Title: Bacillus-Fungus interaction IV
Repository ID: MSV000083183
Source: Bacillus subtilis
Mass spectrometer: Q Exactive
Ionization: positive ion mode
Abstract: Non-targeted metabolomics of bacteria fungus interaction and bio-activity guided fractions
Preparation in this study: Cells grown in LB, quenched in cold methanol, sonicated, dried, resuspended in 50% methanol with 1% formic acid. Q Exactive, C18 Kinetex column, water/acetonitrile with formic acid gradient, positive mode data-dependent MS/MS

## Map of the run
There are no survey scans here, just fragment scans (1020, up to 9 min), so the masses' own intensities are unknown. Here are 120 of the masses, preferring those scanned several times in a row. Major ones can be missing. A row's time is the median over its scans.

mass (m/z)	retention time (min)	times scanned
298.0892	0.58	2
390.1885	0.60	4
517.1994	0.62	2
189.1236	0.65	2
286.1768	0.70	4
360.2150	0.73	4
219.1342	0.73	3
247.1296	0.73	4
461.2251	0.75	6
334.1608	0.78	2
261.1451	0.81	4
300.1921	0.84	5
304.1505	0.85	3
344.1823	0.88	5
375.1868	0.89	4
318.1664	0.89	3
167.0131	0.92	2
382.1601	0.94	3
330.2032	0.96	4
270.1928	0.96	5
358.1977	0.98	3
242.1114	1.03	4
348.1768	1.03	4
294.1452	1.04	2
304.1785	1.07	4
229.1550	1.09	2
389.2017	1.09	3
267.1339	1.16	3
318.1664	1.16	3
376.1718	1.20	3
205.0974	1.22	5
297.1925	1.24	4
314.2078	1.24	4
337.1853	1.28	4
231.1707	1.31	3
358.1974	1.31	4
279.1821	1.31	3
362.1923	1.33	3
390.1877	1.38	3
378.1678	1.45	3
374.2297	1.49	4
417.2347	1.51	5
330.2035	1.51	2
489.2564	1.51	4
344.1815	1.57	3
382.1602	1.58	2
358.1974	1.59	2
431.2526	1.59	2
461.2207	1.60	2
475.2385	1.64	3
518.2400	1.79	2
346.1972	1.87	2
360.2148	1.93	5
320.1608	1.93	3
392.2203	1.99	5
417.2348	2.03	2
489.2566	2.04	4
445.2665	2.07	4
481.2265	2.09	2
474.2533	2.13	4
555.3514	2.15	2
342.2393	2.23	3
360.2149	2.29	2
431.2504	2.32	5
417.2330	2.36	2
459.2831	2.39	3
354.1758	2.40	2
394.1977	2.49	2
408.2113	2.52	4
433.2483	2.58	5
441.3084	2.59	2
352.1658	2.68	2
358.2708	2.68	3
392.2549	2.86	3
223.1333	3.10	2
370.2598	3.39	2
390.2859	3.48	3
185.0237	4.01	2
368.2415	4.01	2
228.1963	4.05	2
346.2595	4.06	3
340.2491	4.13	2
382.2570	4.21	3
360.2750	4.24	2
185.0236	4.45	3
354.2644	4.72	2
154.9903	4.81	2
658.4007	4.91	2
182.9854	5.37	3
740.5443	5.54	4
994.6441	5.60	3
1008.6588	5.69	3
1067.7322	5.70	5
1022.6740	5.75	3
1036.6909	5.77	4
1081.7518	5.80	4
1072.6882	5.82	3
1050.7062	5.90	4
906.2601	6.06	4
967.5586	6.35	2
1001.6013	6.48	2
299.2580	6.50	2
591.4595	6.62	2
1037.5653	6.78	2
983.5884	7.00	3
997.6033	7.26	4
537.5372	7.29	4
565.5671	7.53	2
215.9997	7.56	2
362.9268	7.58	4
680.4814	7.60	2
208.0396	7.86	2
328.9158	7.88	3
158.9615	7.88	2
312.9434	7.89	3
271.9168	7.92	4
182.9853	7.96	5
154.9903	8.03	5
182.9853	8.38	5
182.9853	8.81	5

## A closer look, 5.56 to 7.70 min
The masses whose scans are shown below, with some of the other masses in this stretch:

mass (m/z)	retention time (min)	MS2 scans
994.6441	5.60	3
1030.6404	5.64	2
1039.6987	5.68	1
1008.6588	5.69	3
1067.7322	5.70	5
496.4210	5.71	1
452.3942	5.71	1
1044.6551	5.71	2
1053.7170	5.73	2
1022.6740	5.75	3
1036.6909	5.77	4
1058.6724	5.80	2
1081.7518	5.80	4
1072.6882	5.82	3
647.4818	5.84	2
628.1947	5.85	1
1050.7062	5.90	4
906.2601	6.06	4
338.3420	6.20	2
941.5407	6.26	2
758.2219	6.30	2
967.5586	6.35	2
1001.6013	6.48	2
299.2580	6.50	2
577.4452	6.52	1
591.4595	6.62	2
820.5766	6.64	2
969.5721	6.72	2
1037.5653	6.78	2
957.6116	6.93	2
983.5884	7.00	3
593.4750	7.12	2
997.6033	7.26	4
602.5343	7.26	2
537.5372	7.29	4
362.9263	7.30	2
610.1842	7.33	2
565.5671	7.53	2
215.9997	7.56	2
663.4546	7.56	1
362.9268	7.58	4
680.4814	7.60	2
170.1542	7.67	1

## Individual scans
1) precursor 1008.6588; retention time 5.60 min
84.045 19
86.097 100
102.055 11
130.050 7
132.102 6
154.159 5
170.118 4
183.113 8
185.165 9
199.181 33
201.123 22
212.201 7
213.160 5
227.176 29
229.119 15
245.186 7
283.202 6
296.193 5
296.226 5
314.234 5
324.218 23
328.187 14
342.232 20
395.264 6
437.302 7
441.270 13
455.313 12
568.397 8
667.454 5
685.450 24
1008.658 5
C51H90N7O13+; most likely C51H89N7O13 as [M+H]+. No structure assigned. Class: Peptidomimetics.
Peak assignments:
  1008.658 = precursor
  395.264 = C19H39O8+
  328.187 = C15H26N3O5+
  314.234 = C18H28N5+
  296.193 = C10H26N5O5+
  283.202 = C15H27N2O3+
  245.186 = C12H25N2O3+
  229.119 = C10H17N2O4+
  227.176 = C12H23N2O2+
  213.160 = C11H21N2O2+
  212.201 = C13H26NO+
  201.123 = C9H17N2O3+
  199.181 = C11H23N2O+
  185.165 = C10H21N2O+
  183.113 = C9H15N2O2+
  170.118 = C9H16NO2+
  154.159 = C10H20N+
  132.102 = C6H14NO2+
  130.050 = C5H8NO3+
  102.055 = C4H8NO2+
  86.097 = C5H12N+
  84.045 = C4H6NO+

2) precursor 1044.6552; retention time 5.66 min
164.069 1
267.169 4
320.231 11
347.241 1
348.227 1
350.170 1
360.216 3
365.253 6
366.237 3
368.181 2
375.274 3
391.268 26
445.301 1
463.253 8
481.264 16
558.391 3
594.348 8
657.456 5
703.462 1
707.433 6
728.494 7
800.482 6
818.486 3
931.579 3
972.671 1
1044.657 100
Level 2: Surfactin B | C52H91N7O13 | [M+Na]+ | O=C1NC(CC(C)C)C(=O)NC(C(C)C)C(=O)NC(CC(=O)O)C(=O)NC(CC(C)C)C(=O)NC(CC(C)C)C(=O)OC(CCCCCCCCC(C)C)CC(=O)NC(CCC(=O)O)C(=O)NC1CC(C)C Chain, branch and double-bond positions are not determined. Belongs to Organic acids and derivatives > Peptidomimetics.
Peak assignments:
  1044.657 = precursor
  348.227 = C17H31N3NaO3+
  267.169 = C12H24N2NaO3+

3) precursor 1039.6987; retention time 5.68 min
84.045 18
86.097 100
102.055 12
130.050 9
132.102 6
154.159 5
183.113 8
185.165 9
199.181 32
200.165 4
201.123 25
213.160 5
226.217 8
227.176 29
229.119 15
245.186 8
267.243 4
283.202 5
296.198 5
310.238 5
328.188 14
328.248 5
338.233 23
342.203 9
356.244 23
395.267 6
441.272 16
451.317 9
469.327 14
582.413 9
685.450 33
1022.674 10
Comes out with scan 2, and together they fit one molecule, C52H91N7O13, as [M+Na]+ there and [M+NH4]+ here. [M+NH4]+ of C52H91N7O13: Surfactin B, CC(C)CCCCCCCCC1CC(=O)NC(CCC(=O)O)C(=O)NC(CC(C)C)C(=O)NC(CC(C)C)C(=O)NC(C(C)C)C(=O)NC(CC(=O)O)C(=O)NC(CC(C)C)C(=O)NC(CC(C)C)C(=O)O1, or an isomer much like it. Class: Peptidomimetics.
Possible structures for C52H91N7O13 [M+NH4]+ (probability):
  Surfactin B, CC(C)CCCCCCCCC1CC(=O)NC(CCC(=O)O)C(=O)NC(CC(C)C)C(=O)NC(CC(C)C)C(=O)NC(C(C)C)C(=O)NC(CC(=O)O)C(=O)NC(CC(C)C)C(=O)NC(CC(C)C)C(=O)O1, p=0.17
  Surfactin, CCCCCCCCCCCC1CC(=O)NC(CCC(=O)O)C(=O)NC(CC(C)C)C(=O)NC(CC(C)C)C(=O)NC(C(C)C)C(=O)NC(CC(=O)O)C(=O)NC(CC(C)C)C(=O)NC(CC(C)C)C(=O)O1, p=0.09
  CCC(C)C1NC(=O)C(CC(C)C)NC(=O)C(CC(=O)O)NC(=O)C(C(C)C)NC(=O)C(CC(C)C)NC(=O)C(CC(C)C)NC(=O)C(CCC(=O)O)NC(=O)CC(CCCCCCCCC(C)C)OC1=O, p=0.06
  CCC(C)CCCCCCCC1CC(=O)NC(CCC(=O)O)C(=O)NC(CC(C)C)C(=O)NC(CC(C)C)C(=O)NC(C(C)C)C(=O)NC(CC(=O)O)C(=O)NC(CC(C)C)C(=O)NC(CC(C)C)C(=O)O1, p=0.04
  other, p=0.64
Peak assignments:
  1022.674 = C52H92N7O13+ loss of NH3
  342.203 = C16H28N3O5+
  328.248 = C18H34NO4+
  310.238 = C18H32NO3+
  296.198 = C15H26N3O3+
  283.202 = C15H27N2O3+
  267.243 = C16H31N2O+
  245.186 = C12H25N2O3+
  229.119 = C10H17N2O4+
  227.176 = C12H23N2O2+
  226.217 = C14H28NO+
  213.160 = C11H21N2O2+
  201.123 = C9H17N2O3+
  200.165 = C11H22NO2+
  199.181 = C11H23N2O+
  185.165 = C10H21N2O+
  183.113 = C9H15N2O2+
  154.159 = C10H20N+
  132.102 = C6H14NO2+
  130.050 = C5H8NO3+
  102.055 = C4H8NO2+
  86.097 = C5H12N+
  84.045 = C4H6NO+

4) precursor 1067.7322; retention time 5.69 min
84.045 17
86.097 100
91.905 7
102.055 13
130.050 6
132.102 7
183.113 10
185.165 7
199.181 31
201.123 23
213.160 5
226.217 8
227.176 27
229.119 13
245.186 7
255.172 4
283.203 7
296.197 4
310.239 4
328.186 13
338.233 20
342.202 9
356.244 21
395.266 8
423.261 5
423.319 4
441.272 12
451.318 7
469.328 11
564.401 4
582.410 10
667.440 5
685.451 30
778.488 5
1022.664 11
[M+NH4]+ of C54H95N7O13: Surfactin D, CC(C)CCCCCCCCCCC1CC(=O)NC(CCC(=O)O)C(=O)NC(CC(C)C)C(=O)NC(CC(C)C)C(=O)NC(C(C)C)C(=O)NC(CC(=O)O)C(=O)NC(CC(C)C)C(=O)NC(CC(C)C)C(=O)O1, or an isomer much like it. Class: Peptidomimetics.
Peak assignments:
  778.488 = C41H68N3O11+
  342.202 = C16H28N3O5+
  328.186 = C15H26N3O5+
  310.239 = C18H32NO3+
  296.197 = C15H26N3O3+
  283.203 = C15H27N2O3+
  245.186 = C12H25N2O3+
  229.119 = C10H17N2O4+
  227.176 = C12H23N2O2+
  226.217 = C14H28NO+
  213.160 = C11H21N2O2+
  201.123 = C9H17N2O3+
  199.181 = C11H23N2O+
  185.165 = C10H21N2O+
  183.113 = C9H15N2O2+
  132.102 = C6H14NO2+
  130.050 = C5H8NO3+
  102.055 = C4H8NO2+
  86.097 = C5H12N+
  84.045 = C4H6NO+

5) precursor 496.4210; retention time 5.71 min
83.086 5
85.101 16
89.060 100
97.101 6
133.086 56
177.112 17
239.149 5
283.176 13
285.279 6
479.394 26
Tentatively 3,6,9,12,15,18-Hexaoxadotriacontan-1-ol, CCCCCCCCCCCCCCOCCOCCOCCOCCOCCOCCO or a related isomer (C26H54O7, [M+NH4]+). Class: Organooxygen compounds.
Peak assignments:
  479.394 = C26H55O7+ loss of NH3
  283.176 = C12H27O7+
  239.149 = C10H23O6+
  97.101 = C7H13+
  85.101 = C6H13+
  83.086 = C6H11+

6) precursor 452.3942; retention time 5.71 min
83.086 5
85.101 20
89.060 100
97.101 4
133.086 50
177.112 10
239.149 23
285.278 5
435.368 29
Tentatively CCCCCCCCCCCCCCOCCOCCOCCOCCOCCO or a related isomer (C24H50O6, [M+NH4]+). Class: Organooxygen compounds.
Peak assignments:
  435.368 = C24H51O6+ loss of NH3
  239.149 = C10H23O6+
  97.101 = C7H13+
  85.101 = C6H13+
  83.086 = C6H11+

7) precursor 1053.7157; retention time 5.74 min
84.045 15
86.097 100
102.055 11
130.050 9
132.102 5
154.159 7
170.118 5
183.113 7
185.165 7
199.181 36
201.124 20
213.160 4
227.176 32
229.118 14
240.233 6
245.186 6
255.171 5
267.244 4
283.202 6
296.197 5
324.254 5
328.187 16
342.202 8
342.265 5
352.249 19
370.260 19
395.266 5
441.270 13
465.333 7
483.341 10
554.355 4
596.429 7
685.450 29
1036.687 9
Tentatively CCCCCCCCCCCCC1CC(=O)NC(CCC(=O)O)C(=O)NC(CC(C)C)C(=O)NC(CC(C)C)C(=O)NC(C(C)C)C(=O)NC(CC(=O)O)C(=O)NC(CC(C)C)C(=O)NC(CC(C)C)C(=O)O1 or a related isomer (C53H93N7O13, [M+NH4]+). Class: Peptidomimetics.
Possible structures for C53H93N7O13 [M+NH4]+ (probability):
  CCCCCCCCCCCCC1CC(=O)NC(CCC(=O)O)C(=O)NC(CC(C)C)C(=O)NC(CC(C)C)C(=O)NC(C(C)C)C(=O)NC(CC(=O)O)C(=O)NC(CC(C)C)C(=O)NC(CC(C)C)C(=O)O1, p=0.06
  Surfactin C, CC(C)CCCCCCCCCC1CC(O)=NC(CCC(=O)O)C(O)=NC(CC(C)C)C(O)=NC(CC(C)C)C(O)=NC(C(C)C)C(O)=NC(CC(=O)O)C(O)=NC(CC(C)C)C(O)=NC(CC(C)C)C(=O)O1, p=0.06
  other, p=0.88
Peak assignments:
  342.202 = C16H28N3O5+
  328.187 = C15H26N3O5+
  324.254 = C19H34NO3+
  296.197 = C15H26N3O3+
  283.202 = C15H27N2O3+
  267.244 = C16H31N2O+
  255.171 = C13H23N2O3+
  245.186 = C12H25N2O3+
  240.233 = C15H30NO+
  229.118 = C10H17N2O4+
  227.176 = C12H23N2O2+
  213.160 = C11H21N2O2+
  201.124 = C9H17N2O3+
  199.181 = C11H23N2O+
  185.165 = C10H21N2O+
  183.113 = C9H15N2O2+
  170.118 = C9H16NO2+
  154.159 = C10H20N+
  132.102 = C6H14NO2+
  130.050 = C5H8NO3+
  102.055 = C4H8NO2+
  86.097 = C5H12N+
  84.045 = C4H6NO+

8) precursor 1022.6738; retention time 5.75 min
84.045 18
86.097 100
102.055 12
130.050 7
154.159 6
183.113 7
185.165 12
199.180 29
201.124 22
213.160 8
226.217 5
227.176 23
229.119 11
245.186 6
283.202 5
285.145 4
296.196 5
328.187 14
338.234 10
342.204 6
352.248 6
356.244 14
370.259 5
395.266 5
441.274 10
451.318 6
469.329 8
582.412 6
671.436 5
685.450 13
Comes out with scan 2, and together they fit one molecule, C52H91N7O13, as [M+Na]+ there and [M+H]+ here. So this ion is probably C52H92N7O13+.
Peak assignments:
  352.248 = C20H34NO4+
  296.196 = C15H26N3O3+
  283.202 = C15H27N2O3+
  245.186 = C12H25N2O3+
  229.119 = C10H17N2O4+
  227.176 = C12H23N2O2+
  226.217 = C14H28NO+
  213.160 = C11H21N2O2+
  201.124 = C9H17N2O3+
  199.180 = C11H23N2O+
  185.165 = C10H21N2O+
  183.113 = C9H15N2O2+
  154.159 = C10H20N+
  130.050 = C5H8NO3+
  102.055 = C4H8NO2+
  86.097 = C5H12N+
  84.045 = C4H6NO+

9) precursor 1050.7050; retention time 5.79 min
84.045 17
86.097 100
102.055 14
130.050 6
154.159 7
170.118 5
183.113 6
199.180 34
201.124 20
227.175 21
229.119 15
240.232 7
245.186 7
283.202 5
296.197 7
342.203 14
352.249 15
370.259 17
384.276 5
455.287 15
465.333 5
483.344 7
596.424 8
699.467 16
C54H96N7O13+; most likely C54H95N7O13 as [M+H]+. No structure assigned. Class: Peptidomimetics.
Possible structures for C54H95N7O13 [M+H]+ (probability):
  CC(C)CCCCCCCCCC1CC(=O)NC(CCC(=O)O)C(=O)NC(CC(C)C)C(=O)NC(CC(C)C)C(=O)NC(CC(C)C)C(=O)NC(CC(=O)O)C(=O)NC(CC(C)C)C(=O)NC(CC(C)C)C(=O)O1 (in silico), p=0.19
  [Ile4,7]Surfactin, CCCCCCCCCCCCC1CC(=O)NC(CCC(=O)O)C(=O)NC(CC(C)C)C(=O)NC(CC(C)C)C(=O)NC(C(C)CC)C(=O)NC(CC(=O)O)C(=O)NC(CC(C)C)C(=O)NC(C(C)CC)C(=O)O1, p=0.03
  other, p=0.78
Peak assignments:
  596.424 = C27H58N5O9+
  296.197 = C15H26N3O3+
  283.202 = C15H27N2O3+
  245.186 = C12H25N2O3+
  240.232 = C15H30NO+
  229.119 = C10H17N2O4+
  227.175 = C12H23N2O2+
  201.124 = C9H17N2O3+
  199.180 = C11H23N2O+
  183.113 = C9H15N2O2+
  170.118 = C9H16NO2+
  154.159 = C10H20N+
  130.050 = C5H8NO3+
  102.055 = C4H8NO2+
  86.097 = C5H12N+
  84.045 = C4H6NO+

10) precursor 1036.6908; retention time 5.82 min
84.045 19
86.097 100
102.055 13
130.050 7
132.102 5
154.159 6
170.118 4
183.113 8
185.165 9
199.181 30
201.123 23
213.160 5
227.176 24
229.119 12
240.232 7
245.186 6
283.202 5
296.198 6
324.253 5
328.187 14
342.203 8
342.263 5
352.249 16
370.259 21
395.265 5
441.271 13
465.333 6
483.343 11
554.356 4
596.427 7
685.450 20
Elutes with scan 7, and together they fit one molecule, C53H93N7O13, as [M+NH4]+ there and [M+H]+ here. That would make the ion C53H94N7O13+.
Peak assignments:
  342.263 = C19H36NO4+
  342.203 = C16H28N3O5+
  324.253 = C19H34NO3+
  296.198 = C15H26N3O3+
  283.202 = C15H27N2O3+
  245.186 = C12H25N2O3+
  240.232 = C15H30NO+
  229.119 = C10H17N2O4+
  227.176 = C12H23N2O2+
  213.160 = C11H21N2O2+
  201.123 = C9H17N2O3+
  199.181 = C11H23N2O+
  185.165 = C10H21N2O+
  183.113 = C9H15N2O2+
  170.118 = C9H16NO2+
  154.159 = C10H20N+
  132.102 = C6H14NO2+
  130.050 = C5H8NO3+
  102.055 = C4H8NO2+
  86.097 = C5H12N+
  84.045 = C4H6NO+

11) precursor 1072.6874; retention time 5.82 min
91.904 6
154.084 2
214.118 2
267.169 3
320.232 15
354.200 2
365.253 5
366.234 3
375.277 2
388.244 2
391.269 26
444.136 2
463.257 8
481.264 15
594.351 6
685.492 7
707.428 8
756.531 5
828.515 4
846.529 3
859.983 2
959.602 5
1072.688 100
Comes out with scan 9, and the two masses fit one molecule, C54H95N7O13, as [M+H]+ there and [M+Na]+ here. [M+Na]+ of C54H95N7O13: Surfactin D, CC(C)CCCCCCCCCCC1CC(=O)NC(CCC(=O)O)C(=O)NC(CC(C)C)C(=O)NC(CC(C)C)C(=O)NC(C(C)C)C(=O)NC(CC(=O)O)C(=O)NC(CC(C)C)C(=O)NC(CC(C)C)C(=O)O1, or an isomer much like it. Class: Peptidomimetics.
Possible structures for C54H95N7O13 [M+Na]+ (probability):
  Surfactin D, CC(C)CCCCCCCCCCC1CC(=O)NC(CCC(=O)O)C(=O)NC(CC(C)C)C(=O)NC(CC(C)C)C(=O)NC(C(C)C)C(=O)NC(CC(=O)O)C(=O)NC(CC(C)C)C(=O)NC(CC(C)C)C(=O)O1, p=0.35
  CCC(C)CCCCCCCCC1CC(=O)NC(CCC(=O)OC)C(=O)NC(CC(C)C)C(=O)NC(CC(C)C)C(=O)NC(C(C)C)C(=O)NC(CC(=O)O)C(=O)NC(CC(C)C)C(=O)NC(CC(C)C)C(=O)O1, p=0.09
  CCCC1NC(=O)C(CCC(=O)O)NC(=O)CC(CCCCCCCCCCCC(C)C)OC(=O)C(C(C)C)NC(=O)C(CC(C)C)NC(=O)C(CC(=O)O)NC(=O)C(CC(C)C)NC(=O)C(CC(C)C)NC1=O, p=0.07
  CCC(C)C1NC(=O)C(CC(C)C)NC(=O)C(CC(=O)O)NC(=O)C(C(C)C)NC(=O)C(CC(C)C)NC(=O)C(CC(C)C)NC(=O)C(CCC(=O)O)NC(=O)CC(CCCCCCCCCCC(C)C)OC1=O (in silico), p=0.04
  CCC(C)CCCCCCCCC1CC(=O)NC(CCC(=O)OC)C(=O)NC(CC(C)C)C(=O)NC(CC(C)C)C(=O)NC(C(C)C)C(=O)NC(CC(=O)O)C(=O)NC(CC(C)C)C(=O)NC(C(C)CC)C(=O)O1, p=0.04
  other, p=0.41
Peak assignments:
  1072.688 = precursor
  959.602 = C48H84N6NaO12+
  828.515 = C44H70N5O10+
  707.428 = C32H64N2NaO13+
  366.234 = C14H32N5O6+
  320.232 = C16H31N3NaO2+
  267.169 = C12H24N2NaO3+

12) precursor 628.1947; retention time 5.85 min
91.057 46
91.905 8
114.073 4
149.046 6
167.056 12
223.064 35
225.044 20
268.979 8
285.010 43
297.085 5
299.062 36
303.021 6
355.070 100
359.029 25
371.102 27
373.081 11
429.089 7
Reads as siloxane background ion.

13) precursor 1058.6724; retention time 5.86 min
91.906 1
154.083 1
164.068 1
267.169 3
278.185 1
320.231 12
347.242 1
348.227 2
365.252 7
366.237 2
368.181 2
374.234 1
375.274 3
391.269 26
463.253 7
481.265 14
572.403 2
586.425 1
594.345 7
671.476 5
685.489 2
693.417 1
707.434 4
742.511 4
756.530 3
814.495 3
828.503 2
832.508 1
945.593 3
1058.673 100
Appears at about the same time as scan 7, and together they fit one molecule, C53H93N7O13, as [M+NH4]+ there and [M+Na]+ here. That would make the ion C53H93N7NaO13+.
Peak assignments:
  1058.673 = precursor
  348.227 = C17H31N3NaO3+
  320.231 = C16H31N3NaO2+
  278.185 = C13H25N3NaO2+

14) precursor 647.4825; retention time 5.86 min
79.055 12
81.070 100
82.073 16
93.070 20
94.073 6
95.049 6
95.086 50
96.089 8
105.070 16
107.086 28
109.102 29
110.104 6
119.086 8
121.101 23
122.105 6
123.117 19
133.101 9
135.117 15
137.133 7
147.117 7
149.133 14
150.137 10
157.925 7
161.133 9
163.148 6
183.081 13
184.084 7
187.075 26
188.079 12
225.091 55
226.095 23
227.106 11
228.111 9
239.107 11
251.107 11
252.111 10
Ion formula probably C46H63O2+.
Peak assignments:
  251.107 = C17H15O2+
  239.107 = C16H15O2+
  225.091 = C15H13O2+
  187.075 = C12H11O2+
  183.081 = C13H11O+
  163.148 = C12H19+
  161.133 = C12H17+
  149.133 = C11H17+
  147.117 = C11H15+
  137.133 = C10H17+
  135.117 = C10H15+
  133.101 = C10H13+
  123.117 = C9H15+
  121.101 = C9H13+
  119.086 = C9H11+
  109.102 = C8H13+
  107.086 = C8H11+
  105.070 = C8H9+
  95.086 = C7H11+
  95.049 = C6H7O+
  93.070 = C7H9+
  81.070 = C6H9+
  79.055 = C6H7+

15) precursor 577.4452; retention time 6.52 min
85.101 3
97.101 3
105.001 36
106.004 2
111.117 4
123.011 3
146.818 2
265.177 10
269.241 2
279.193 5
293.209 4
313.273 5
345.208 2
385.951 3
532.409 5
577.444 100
By mass alone: 111.117 C8H15+, 97.101 C7H13+, 85.101 C6H13+.

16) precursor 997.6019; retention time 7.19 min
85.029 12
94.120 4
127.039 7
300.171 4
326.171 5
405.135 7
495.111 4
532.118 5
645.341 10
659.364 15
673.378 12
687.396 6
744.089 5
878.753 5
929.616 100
By mass alone: 127.039 C6H7O3+, 85.029 C4H5O2+.

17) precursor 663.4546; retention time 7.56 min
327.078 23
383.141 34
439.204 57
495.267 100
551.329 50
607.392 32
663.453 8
[M+H]+ of Tris(2,4-di-tert-butylphenyl)phosphate (C42H63O4P); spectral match. c1cc(OP(=O)(Oc2ccc(C(C)(C)C)cc2C(C)(C)C)Oc2ccc(C(C)(C)C)cc2C(C)(C)C)c(C(C)(C)C)cc1C(C)(C)C. Belongs to Organic acids and derivatives / Organic phosphoric acids and derivatives.
Peak assignments:
  663.453 = precursor
  607.392 = C38H56O4P+ loss of C4H8
  551.329 = C34H48O4P+
  495.267 = C30H40O4P+
  439.204 = C26H32O4P+
  383.141 = C22H24O4P+

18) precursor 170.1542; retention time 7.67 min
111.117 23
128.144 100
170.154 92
C10H20NO+; most likely C10H19NO as [M+H]+. No structure assigned.
Peak assignments:
  170.154 = precursor
  128.144 = C8H18N+ loss of C2H2O
  111.117 = C8H15+ loss of C2H5NO

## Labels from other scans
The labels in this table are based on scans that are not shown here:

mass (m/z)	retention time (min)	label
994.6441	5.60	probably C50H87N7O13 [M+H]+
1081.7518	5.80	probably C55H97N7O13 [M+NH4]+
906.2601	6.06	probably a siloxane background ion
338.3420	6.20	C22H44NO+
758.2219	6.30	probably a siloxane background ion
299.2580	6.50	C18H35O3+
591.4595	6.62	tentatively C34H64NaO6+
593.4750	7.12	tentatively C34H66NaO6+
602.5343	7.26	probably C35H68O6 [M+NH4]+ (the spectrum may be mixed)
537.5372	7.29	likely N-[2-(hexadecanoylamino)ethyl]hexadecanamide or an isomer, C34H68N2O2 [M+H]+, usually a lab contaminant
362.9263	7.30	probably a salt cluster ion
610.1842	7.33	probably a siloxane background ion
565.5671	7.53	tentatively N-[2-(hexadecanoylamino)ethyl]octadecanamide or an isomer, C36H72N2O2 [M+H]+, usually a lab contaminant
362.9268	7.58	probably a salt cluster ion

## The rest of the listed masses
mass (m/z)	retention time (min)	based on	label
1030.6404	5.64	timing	probably [M+Na]+ of the molecule that gives 1008.6588 (C51H89N7O13)
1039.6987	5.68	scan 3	Surfactin B or an isomer, C52H91N7O13 [M+NH4]+
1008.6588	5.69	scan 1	probably C51H89N7O13 [M+H]+
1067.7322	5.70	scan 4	Surfactin D or an isomer, C54H95N7O13 [M+NH4]+
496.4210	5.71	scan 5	tentatively 3,6,9,12,15,18-Hexaoxadotriacontan-1-ol or an isomer, C26H54O7 [M+NH4]+, usually a lab contaminant
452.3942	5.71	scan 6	tentatively CCCCCCCCCCCCCCOCCOCCOCCOCCOCCO or an isomer, C24H50O6 [M+NH4]+, usually a lab contaminant
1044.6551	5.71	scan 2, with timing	probably [M+Na]+ of the molecule that gives 1039.6987 (Surfactin B or an isomer)
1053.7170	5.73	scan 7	tentatively CCCCCCCCCCCCC1CC(=O)NC(CCC(=O)O)C(=O)NC(CC(C)C)C(=O)NC(CC(C)C)C(=O)NC(C(C)C)C(=O)NC(CC(=O)O)C(=O)NC(CC(C)C)C(=O)NC(CC(C)C)C(=O)O1 or an isomer, C53H93N7O13 [M+NH4]+
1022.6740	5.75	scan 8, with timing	probably [M+H]+ of the molecule that gives 1039.6987 (Surfactin B or an isomer)
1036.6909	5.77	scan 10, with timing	probably [M+H]+ of the molecule that gives 1053.7170 (C53H93N7O13)
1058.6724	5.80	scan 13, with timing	probably [M+Na]+ of the molecule that gives 1053.7170 (C53H93N7O13)
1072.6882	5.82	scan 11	Surfactin D or an isomer, C54H95N7O13 [M+Na]+
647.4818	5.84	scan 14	tentatively C46H63O2+
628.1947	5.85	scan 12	probably a siloxane background ion
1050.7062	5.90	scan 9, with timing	probably [M+H]+ of the molecule that gives 1072.6882 (Surfactin D or an isomer)
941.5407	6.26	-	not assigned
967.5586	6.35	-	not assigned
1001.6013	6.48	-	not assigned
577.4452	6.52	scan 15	not assigned
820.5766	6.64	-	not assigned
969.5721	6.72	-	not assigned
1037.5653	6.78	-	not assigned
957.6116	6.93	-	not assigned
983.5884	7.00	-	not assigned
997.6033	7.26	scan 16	not assigned
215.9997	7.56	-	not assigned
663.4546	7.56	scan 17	putatively Tris(2,4-di-tert-butylphenyl)phosphate, C42H63O4P [M+H]+, usually a lab contaminant
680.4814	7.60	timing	probably [M+NH4]+ of the molecule that gives 663.4546 (putatively Tris(2,4-di-tert-butylphenyl)phosphate), usually a lab contaminant
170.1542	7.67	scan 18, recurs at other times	probably C10H19NO [M+H]+ (perhaps background, or a peak's tail)

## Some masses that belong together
- At 5.68 min, 3 masses probably come from one molecule, Surfactin B or an isomer (C52H91N7O13): 1039.6987 [M+NH4]+, 1022.6740 [M+H]+ and 1044.6551 [M+Na]+.
- At 5.69 min, 2 masses probably come from one molecule, C51H89N7O13: 1008.6588 [M+H]+ and 1030.6404 [M+Na]+.
- At 5.73 min, 3 masses probably come from one molecule, tentatively CCCCCCCCCCCCC1CC(=O)NC(CCC(=O)O)C(=O)NC(CC(C)C)C(=O)NC(CC(C)C)C(=O)NC(C(C)C)C(=O)NC(CC(=O)O)C(=O)NC(CC(C)C)C(=O)NC(CC(C)C)C(=O)O1 or an isomer (C53H93N7O13): 1053.7170 [M+NH4]+, 1036.6909 [M+H]+ and 1058.6724 [M+Na]+.
- At 5.82 min, 2 masses probably come from one molecule, Surfactin D or an isomer (C54H95N7O13): 1072.6882 [M+Na]+ and 1050.7062 [M+H]+.
- At 7.56 min, 2 masses probably come from one molecule, putatively Tris(2,4-di-tert-butylphenyl)phosphate (C42H63O4P), usually a lab contaminant: 663.4546 [M+H]+ and 680.4814 [M+NH4]+.